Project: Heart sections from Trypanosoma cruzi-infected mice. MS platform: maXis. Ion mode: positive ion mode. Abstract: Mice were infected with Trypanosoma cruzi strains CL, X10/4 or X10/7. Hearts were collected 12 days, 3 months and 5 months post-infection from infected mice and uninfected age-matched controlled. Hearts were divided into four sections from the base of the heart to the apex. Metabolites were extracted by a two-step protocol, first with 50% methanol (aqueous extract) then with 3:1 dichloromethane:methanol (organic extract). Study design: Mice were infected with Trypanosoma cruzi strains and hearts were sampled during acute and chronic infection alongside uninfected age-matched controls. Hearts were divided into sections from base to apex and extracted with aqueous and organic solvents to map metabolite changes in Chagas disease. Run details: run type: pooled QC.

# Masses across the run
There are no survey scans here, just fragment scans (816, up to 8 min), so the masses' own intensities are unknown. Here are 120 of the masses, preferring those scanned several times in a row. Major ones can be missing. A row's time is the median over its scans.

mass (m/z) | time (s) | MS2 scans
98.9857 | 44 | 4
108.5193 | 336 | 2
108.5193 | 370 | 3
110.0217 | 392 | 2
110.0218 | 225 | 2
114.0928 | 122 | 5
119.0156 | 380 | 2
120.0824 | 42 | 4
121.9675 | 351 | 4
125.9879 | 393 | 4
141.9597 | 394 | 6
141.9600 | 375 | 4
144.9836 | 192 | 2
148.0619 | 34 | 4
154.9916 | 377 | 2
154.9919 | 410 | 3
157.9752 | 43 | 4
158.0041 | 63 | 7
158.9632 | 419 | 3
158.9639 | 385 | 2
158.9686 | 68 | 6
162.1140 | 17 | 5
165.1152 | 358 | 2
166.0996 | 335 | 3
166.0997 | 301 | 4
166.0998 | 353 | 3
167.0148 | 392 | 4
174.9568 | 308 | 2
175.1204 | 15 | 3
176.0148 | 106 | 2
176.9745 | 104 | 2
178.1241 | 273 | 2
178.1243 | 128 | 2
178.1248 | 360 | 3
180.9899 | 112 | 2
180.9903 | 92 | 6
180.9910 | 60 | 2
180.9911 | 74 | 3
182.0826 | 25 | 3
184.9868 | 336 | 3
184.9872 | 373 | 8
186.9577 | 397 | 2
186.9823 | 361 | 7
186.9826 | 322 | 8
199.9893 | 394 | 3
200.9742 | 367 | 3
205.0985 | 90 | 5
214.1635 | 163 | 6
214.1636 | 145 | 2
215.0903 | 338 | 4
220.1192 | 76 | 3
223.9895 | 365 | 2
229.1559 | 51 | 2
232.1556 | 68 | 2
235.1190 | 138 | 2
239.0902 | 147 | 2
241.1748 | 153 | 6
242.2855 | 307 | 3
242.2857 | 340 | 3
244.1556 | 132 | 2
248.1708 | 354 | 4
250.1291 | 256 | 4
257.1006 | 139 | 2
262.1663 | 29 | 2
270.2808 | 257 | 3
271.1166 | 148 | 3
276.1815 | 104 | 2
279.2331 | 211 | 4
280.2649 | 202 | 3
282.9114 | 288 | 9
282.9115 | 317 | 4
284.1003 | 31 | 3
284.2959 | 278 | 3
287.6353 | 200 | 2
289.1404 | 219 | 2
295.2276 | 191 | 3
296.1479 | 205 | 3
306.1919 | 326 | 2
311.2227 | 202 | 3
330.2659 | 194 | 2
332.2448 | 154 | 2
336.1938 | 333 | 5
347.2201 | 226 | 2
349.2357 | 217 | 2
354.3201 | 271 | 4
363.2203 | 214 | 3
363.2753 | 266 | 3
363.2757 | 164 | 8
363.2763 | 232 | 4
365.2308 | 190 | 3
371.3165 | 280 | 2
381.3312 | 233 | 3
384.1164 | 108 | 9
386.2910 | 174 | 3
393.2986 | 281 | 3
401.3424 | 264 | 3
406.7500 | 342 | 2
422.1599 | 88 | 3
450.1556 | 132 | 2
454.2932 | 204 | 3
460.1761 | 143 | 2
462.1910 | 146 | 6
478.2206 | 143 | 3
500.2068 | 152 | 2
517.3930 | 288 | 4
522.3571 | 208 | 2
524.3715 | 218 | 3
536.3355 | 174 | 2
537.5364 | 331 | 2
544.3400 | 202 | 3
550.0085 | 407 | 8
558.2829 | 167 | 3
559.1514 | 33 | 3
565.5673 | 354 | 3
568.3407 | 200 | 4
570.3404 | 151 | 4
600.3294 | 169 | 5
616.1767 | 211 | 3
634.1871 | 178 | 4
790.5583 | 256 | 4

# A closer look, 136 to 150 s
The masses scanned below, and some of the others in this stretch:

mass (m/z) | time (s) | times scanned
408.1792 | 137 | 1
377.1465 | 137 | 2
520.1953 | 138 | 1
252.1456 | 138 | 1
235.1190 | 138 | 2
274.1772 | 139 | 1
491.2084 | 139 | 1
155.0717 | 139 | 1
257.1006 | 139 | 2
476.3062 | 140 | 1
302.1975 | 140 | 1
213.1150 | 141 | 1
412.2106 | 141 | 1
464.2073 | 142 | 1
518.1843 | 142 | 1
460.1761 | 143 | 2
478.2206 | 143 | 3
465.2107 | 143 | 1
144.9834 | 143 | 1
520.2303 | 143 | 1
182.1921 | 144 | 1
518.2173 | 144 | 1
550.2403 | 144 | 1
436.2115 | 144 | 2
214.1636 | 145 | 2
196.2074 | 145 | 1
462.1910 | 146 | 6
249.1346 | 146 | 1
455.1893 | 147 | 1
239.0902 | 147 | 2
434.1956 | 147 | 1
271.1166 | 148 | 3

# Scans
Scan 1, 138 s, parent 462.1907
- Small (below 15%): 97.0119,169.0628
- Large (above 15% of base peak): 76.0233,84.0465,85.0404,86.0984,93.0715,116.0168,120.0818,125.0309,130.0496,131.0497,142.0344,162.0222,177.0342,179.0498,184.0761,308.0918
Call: Tentative composition C19H32N3O8S+. Class: Carboxylic acids and derivatives.
Annotated peaks: m/z 76.0233 C2H6NS+; m/z 84.0465 C4H6NO+; m/z 85.0404 C3H5N2O+; m/z 86.0984 C5H12N+; m/z 93.0715 C7H9+; m/z 97.0119 C5H5S+; m/z 116.0168 C4H6NOS+; m/z 120.0818 C8H10N+; m/z 130.0496 C5H8NO3+; m/z 131.0497 C9H7O+; m/z 162.0222 C5H8NO3S+; m/z 169.0628 C7H9N2O3+; m/z 308.0918 C10H18N3O6S+

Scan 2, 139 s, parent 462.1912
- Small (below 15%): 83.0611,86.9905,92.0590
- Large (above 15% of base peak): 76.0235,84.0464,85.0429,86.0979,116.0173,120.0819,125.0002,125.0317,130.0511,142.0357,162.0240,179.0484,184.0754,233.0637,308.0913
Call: Tentative composition C19H32N3O8S+. Class: Carboxylic acids and derivatives.
Annotated peaks: m/z 76.0235 C2H6NS+; m/z 83.0611 C4H7N2+; m/z 84.0464 C4H6NO+; m/z 86.0979 C5H12N+; m/z 86.9905 C3H3OS+; m/z 116.0173 C4H6NOS+; m/z 120.0819 C8H10N+; m/z 125.0002 C4HN2O3+; m/z 130.0511 C5H8NO3+; m/z 142.0357 C2H8NO6+; m/z 162.0240 C5H8NO3S+; m/z 308.0913 C10H18N3O6S+

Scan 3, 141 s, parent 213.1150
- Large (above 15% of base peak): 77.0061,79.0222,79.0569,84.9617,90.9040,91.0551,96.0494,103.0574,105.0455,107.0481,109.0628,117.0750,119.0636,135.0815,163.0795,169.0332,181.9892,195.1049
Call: Tentative composition C12H13N4+. This scan alone may not settle the call. Much of the strong signal is not assigned to this ion.

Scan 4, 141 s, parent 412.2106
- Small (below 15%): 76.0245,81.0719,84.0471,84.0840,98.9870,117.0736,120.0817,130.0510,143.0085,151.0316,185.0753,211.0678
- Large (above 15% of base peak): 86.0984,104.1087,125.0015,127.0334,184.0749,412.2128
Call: A weak lead: LPC 9:1;O, C17H34NO8P, [M+H]+.
Annotated peaks: m/z 81.0719 C6H9+; m/z 84.0471 C4H6NO+; m/z 86.0984 C5H12N+; m/z 104.1087 C5H14NO+; m/z 120.0817 C8H10N+; m/z 125.0015 C2H6O4P+; m/z 130.0510 C5H8NO3+; m/z 184.0749 C5H15NO4P+; m/z 412.2128 precursor

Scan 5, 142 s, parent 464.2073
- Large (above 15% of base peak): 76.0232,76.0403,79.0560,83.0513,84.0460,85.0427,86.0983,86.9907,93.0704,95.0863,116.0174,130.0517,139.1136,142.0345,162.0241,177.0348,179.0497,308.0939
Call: Likely formula C19H33N3O8S ([M+H]+, ion C19H34N3O8S+). Class: Carboxylic acids and derivatives.
Annotated peaks: m/z 76.0232 C2H6NS+; m/z 76.0403 C2H6NO2+; m/z 79.0560 C6H7+; m/z 83.0513 C5H7O+; m/z 84.0460 C4H6NO+; m/z 86.0983 C5H12N+; m/z 86.9907 C3H3OS+; m/z 93.0704 C7H9+; m/z 95.0863 C7H11+; m/z 116.0174 C4H6NOS+; m/z 130.0517 C5H8NO3+; m/z 139.1136 C9H15O+; m/z 162.0241 C5H8NO3S+; m/z 308.0939 C10H18N3O6S+

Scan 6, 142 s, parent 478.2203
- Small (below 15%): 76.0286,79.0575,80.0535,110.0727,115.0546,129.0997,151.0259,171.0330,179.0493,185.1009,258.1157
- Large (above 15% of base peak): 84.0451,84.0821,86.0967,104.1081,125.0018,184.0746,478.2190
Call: Fragments with one fitting formula: 104.1081 C5H14NO+, 86.0967 C5H12N+, 84.0821 C5H10N+. Formula: undetermined. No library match.

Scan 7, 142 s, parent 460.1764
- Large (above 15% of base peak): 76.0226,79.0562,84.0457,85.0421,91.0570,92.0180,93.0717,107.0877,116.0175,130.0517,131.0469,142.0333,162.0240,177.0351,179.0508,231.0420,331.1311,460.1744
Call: Tentative composition C19H30N3O8S+.
Annotated peaks: m/z 76.0226 C2H6NS+; m/z 79.0562 C6H7+; m/z 84.0457 C4H6NO+; m/z 85.0421 C3H5N2O+; m/z 91.0570 C4H11S+; m/z 92.0180 C2H6NOS+; m/z 93.0717 C7H9+; m/z 107.0877 C8H11+; m/z 116.0175 C4H6NOS+; m/z 130.0517 C5H8NO3+; m/z 131.0469 C4H7N2O3+; m/z 142.0333 C6H8NOS+; m/z 162.0240 C5H8NO3S+; m/z 231.0420 C11H7N2O4+; m/z 331.1311 C17H19N2O5+; m/z 460.1744 precursor
Candidates for C19H29N3O8S [M+H]+, with the chance of each: CCC=CC=CC(CC(=O)O)SCC(NC(=O)CCC(N)C(=O)O)C(=O)NCC(=O)O (in silico) (0.10); something else (0.90)

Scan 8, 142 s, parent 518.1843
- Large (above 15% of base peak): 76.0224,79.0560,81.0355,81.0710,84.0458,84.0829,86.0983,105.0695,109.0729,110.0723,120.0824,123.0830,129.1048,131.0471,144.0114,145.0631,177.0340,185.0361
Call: Likely formula C21H31N3O10S ([M+H]+, ion C21H32N3O10S+). Class: Carboxylic acids and derivatives. This scan alone may not settle the call.
Annotated peaks: m/z 76.0224 C2H6NS+; m/z 79.0560 C6H7+; m/z 81.0355 C5H5O+; m/z 81.0710 C6H9+; m/z 84.0458 C4H6NO+; m/z 84.0829 C5H10N+; m/z 86.0983 C5H12N+; m/z 105.0695 C8H9+; m/z 110.0723 C5H8N3+; m/z 120.0824 C8H10N+; m/z 123.0830 C8H11O+; m/z 129.1048 C6H13N2O+; m/z 131.0471 C4H7N2O3+; m/z 144.0114 C5H6NO2S+; m/z 145.0631 C5H9N2O3+

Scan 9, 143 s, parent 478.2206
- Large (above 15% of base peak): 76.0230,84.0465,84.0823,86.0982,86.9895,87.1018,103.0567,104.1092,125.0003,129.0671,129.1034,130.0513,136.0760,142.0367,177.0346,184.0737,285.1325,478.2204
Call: Fragments with one fitting formula: 104.1092 C5H14NO+, 86.0982 C5H12N+, 84.0823 C5H10N+, 84.0465 C4H6NO+. Formula: undetermined. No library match.

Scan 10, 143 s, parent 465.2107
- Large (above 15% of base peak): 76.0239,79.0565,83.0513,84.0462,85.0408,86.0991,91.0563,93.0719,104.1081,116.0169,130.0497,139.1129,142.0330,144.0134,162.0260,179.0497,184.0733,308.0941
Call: Fragments with one fitting formula: 104.1081 C5H14NO+, 93.0719 C7H9+, 86.0991 C5H12N+, 85.0408 C3H5N2O+, 84.0462 C4H6NO+, 79.0565 C6H7+. Formula: undetermined. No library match.

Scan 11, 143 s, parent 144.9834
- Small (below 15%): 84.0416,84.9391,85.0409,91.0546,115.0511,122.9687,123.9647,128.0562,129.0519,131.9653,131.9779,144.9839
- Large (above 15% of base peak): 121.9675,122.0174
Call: Tentative composition C5H2N2NaS+. Much of the strong signal is not assigned to this ion.

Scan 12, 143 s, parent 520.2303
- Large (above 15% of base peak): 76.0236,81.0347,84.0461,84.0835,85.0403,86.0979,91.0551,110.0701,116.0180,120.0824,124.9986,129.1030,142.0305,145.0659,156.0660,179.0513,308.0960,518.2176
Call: Fragments with one fitting formula: 86.0979 C5H12N+, 85.0403 C3H5N2O+, 84.0461 C4H6NO+. Formula: undetermined. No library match.

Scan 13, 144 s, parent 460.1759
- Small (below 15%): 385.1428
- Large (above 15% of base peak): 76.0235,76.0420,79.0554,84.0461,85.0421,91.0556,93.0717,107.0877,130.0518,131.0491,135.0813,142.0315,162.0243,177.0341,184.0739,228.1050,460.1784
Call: Tentative composition C19H30N3O8S+.
Annotated peaks: m/z 76.0235 C2H6NS+; m/z 79.0554 C6H7+; m/z 84.0461 C4H6NO+; m/z 85.0421 C3H5N2O+; m/z 91.0556 C7H7+; m/z 93.0717 C7H9+; m/z 107.0877 C8H11+; m/z 130.0518 C5H8NO3+; m/z 135.0813 C9H11O+; m/z 162.0243 C5H8NO3S+; m/z 385.1428 C17H25N2O6S+ loss of C2H5NO2; m/z 460.1784 precursor
Candidates for C19H29N3O8S [M+H]+, with the chance of each: CCC=CC=CC(CC(=O)O)SCC(NC(=O)CCC(N)C(=O)O)C(=O)NCC(=O)O (in silico) (0.10); something else (0.90)

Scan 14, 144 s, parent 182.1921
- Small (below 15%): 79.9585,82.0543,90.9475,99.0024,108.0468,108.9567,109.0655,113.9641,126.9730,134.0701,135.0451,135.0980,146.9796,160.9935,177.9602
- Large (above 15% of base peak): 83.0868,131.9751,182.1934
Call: Tentative composition C12H24N+.

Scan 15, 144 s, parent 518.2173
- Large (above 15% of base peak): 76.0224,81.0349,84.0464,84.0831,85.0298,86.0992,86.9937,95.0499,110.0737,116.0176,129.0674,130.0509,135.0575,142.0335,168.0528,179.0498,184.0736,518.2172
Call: Fragments with one fitting formula: 85.0298 C4H5O2+, 84.0831 C5H10N+, 84.0464 C4H6NO+. Formula: undetermined. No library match.

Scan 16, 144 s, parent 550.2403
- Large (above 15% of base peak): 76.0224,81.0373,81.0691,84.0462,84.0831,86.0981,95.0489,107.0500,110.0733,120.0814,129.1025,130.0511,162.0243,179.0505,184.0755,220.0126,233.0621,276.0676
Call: Fragments with one fitting formula: 86.0981 C5H12N+, 84.0831 C5H10N+, 84.0462 C4H6NO+. Formula: undetermined. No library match.

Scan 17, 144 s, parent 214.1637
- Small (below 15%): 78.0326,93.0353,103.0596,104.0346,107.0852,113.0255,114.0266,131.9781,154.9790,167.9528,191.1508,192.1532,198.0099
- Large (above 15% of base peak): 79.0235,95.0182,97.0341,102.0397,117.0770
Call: Formula: undetermined. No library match.

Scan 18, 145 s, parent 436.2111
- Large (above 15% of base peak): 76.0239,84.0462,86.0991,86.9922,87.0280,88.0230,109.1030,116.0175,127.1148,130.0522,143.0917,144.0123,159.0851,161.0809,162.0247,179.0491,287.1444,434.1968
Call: Likely formula C18H33N3O7S ([M+H]+, ion C18H34N3O7S+).
Annotated peaks: m/z 76.0239 C2H6NS+; m/z 84.0462 C4H6NO+; m/z 86.0991 C5H12N+; m/z 86.9922 C3H3OS+; m/z 87.0280 C4H7S+; m/z 88.0230 C3H6NS+; m/z 109.1030 C8H13+; m/z 116.0175 C4H6NOS+; m/z 127.1148 C8H15O+; m/z 130.0522 C5H8NO3+; m/z 143.0917 C8H15S+; m/z 144.0123 C5H6NO2S+; m/z 159.0851 C8H15OS+; m/z 162.0247 C5H8NO3S+
Candidates for C18H33N3O7S [M+H]+, with the chance of each: NC(CCC(=O)NC(CSCCCCCCCCO)C(=O)NCC(=O)O)C(=O)O (in silico) (0.06); CCCCCC(CCO)SCC(NC(=O)CCC(N)C(=O)O)C(=O)NCC(=O)O (in silico) (0.05); Glutamyl-S-(C8H17O)-cysteinylglycine, CCCCCCCC(O)SCC(NC(=O)CCC(N)C(=O)O)C(=O)NCC(=O)O (0.03); something else (0.86)

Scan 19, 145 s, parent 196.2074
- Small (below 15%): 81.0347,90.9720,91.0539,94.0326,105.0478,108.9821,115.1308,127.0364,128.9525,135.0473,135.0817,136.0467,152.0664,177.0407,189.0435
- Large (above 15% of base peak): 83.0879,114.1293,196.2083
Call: Likely N,N-Dicyclohexylmethylamine, CN(C1CCCCC1)C1CCCCC1 (C13H25N, [M+H]+). Class: Organonitrogen compounds. This scan alone may not settle the call.
Annotated peaks: m/z 83.0879 C6H11+ (*C1CCCCC1); m/z 114.1293 C7H16N+ (*N(C)C1CCCCC1); m/z 196.2083 precursor
Candidates for C13H25N [M+H]+, with the chance of each: N,N-Dicyclohexylmethylamine, CN(C1CCCCC1)C1CCCCC1 (0.82); N-hept-6-enylcyclohexanamine, C=CCCCCCNC1CCCCC1 (0.05); something else (0.13)

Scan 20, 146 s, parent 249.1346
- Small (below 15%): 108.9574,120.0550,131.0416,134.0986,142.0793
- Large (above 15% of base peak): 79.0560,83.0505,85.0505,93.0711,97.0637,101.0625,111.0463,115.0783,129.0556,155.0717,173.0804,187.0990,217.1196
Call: Tentative composition C11H21O6+. This scan alone may not settle the call.
Annotated peaks: m/z 79.0560 C6H7+; m/z 83.0505 C5H7O+; m/z 93.0711 C7H9+; m/z 101.0625 C5H9O2+; m/z 111.0463 C6H7O2+; m/z 115.0783 C6H11O2+; m/z 129.0556 C6H9O3+; m/z 155.0717 C8H11O3+; m/z 187.0990 C9H15O4+ loss of C2H6O2
Candidates for C11H20O6 [M+H]+, with the chance of each: 6-O-[2-(2-hydroxyethoxy)ethyl] 1-O-methyl hexanedioate, COC(=O)CCCCC(=O)OCCOCCO (in silico) (0.07); CCOC1(C)OC2C(C)OC(OC)C(O)C2O1 (0.04); something else (0.89)

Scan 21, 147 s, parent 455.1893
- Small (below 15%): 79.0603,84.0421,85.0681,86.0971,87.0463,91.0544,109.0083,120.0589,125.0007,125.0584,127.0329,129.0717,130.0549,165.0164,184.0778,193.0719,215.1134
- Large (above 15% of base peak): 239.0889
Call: Tentatively Lactone G (AA-DEG), O=C1CCCCC(=O)OCCOCCO1 (C10H16O5, [2M+Na]+). This ion alone may not settle the call.
Annotated peaks: m/z 87.0463 C4H7O2+; m/z 125.0584 C5H10NaO2+; m/z 129.0717 C10H9+; m/z 165.0164 C6H6NaO4+; m/z 193.0719 C7H13O6+

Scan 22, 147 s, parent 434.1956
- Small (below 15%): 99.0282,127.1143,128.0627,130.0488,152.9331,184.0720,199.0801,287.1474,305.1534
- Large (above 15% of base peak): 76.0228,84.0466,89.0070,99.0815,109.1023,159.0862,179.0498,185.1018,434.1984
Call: Likely formula C18H31N3O7S ([M+H]+, ion C18H32N3O7S+). Class: Carboxylic acids and derivatives. This scan alone may not settle the call.
Annotated peaks: m/z 76.0228 C2H6NS+; m/z 84.0466 C4H6NO+; m/z 89.0070 C3H5OS+; m/z 99.0282 C5H7S+; m/z 99.0815 C6H11O+; m/z 109.1023 C8H13+; m/z 127.1143 C8H15O+; m/z 159.0862 C8H15OS+; m/z 185.1018 C10H17OS+; m/z 199.0801 C10H15O2S+; m/z 434.1984 precursor
Candidates for C18H31N3O7S [M+H]+, with the chance of each: CCCCCC(=O)CCSCC(NC(=O)CCC(N)C(=O)O)C(=O)NCC(=O)O (in silico) (0.13); CCCCCC(CC=O)SCC(NC(=O)CCC(N)C(=O)O)C(=O)NCC(=O)O (0.10); something else (0.77)

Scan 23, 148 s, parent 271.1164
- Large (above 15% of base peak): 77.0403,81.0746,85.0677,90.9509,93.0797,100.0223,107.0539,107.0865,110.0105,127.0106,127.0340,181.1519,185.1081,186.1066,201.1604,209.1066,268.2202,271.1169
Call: Tentative composition C11H20NaO6+. This ion alone may not settle the call. Much of the strong signal is not assigned to this ion.

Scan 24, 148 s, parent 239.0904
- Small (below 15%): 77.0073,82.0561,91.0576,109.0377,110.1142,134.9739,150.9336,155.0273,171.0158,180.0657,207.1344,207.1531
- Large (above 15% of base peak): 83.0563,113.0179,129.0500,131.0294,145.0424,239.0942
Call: Comes out with scan 21, and together they fit one molecule, C10H16O5, as [2M+Na]+ there and [M+Na]+ here. That would make the ion C10H16NaO5+.

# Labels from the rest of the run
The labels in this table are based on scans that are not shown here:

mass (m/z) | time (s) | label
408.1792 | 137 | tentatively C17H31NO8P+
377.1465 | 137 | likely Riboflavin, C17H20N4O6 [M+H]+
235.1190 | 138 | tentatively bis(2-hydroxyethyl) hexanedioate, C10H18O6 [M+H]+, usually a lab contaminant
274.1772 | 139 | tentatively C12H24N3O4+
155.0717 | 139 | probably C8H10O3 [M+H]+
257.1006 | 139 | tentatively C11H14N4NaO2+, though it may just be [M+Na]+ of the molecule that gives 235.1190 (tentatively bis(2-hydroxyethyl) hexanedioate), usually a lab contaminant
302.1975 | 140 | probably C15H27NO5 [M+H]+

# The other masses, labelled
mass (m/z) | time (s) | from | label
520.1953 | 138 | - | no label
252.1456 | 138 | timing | probably [M+NH4]+ of the molecule that gives 235.1190 (tentatively bis(2-hydroxyethyl) hexanedioate), usually a lab contaminant
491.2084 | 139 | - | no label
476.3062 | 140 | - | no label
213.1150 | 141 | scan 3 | tentatively C12H13N4+ (the spectrum may be mixed)
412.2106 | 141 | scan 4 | tentatively LPC 9:1;O, C17H34NO8P [M+H]+
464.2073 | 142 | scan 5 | probably C19H33N3O8S [M+H]+
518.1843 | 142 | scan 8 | probably C21H31N3O10S [M+H]+
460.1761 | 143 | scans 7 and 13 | tentatively C19H30N3O8S+
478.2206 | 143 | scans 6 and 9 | no label
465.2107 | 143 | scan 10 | no label
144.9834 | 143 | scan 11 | tentatively C5H2N2NaS+ (the spectrum may be mixed)
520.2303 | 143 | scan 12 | no label
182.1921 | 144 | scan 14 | tentatively C12H24N+
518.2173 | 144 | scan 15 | no label
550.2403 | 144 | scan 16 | no label
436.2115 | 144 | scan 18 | probably C18H33N3O7S [M+H]+
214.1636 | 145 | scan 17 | no label
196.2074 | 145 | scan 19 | likely N,N-Dicyclohexylmethylamine, C13H25N [M+H]+, usually a lab contaminant
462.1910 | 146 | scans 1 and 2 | tentatively C19H32N3O8S+
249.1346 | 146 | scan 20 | tentatively C11H21O6+
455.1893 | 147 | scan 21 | tentatively Lactone G (AA-DEG), C10H16O5 [2M+Na]+, usually a lab contaminant
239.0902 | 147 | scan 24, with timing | probably [M+Na]+ of the molecule that gives 455.1893 (tentatively Lactone G (AA-DEG)), usually a lab contaminant
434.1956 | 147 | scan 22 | probably C18H31N3O7S [M+H]+
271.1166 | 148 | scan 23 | tentatively C11H20NaO6+ (the spectrum may be mixed)

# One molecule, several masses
- At 138 s, 2 masses probably come from one molecule, tentatively bis(2-hydroxyethyl) hexanedioate (C10H18O6), usually a lab contaminant: 235.1190 [M+H]+ and 252.1456 [M+NH4]+.
- At 147 s, 2 masses probably come from one molecule, tentatively Lactone G (AA-DEG) (C10H16O5), usually a lab contaminant: 455.1893 [2M+Na]+ and 239.0902 [M+Na]+.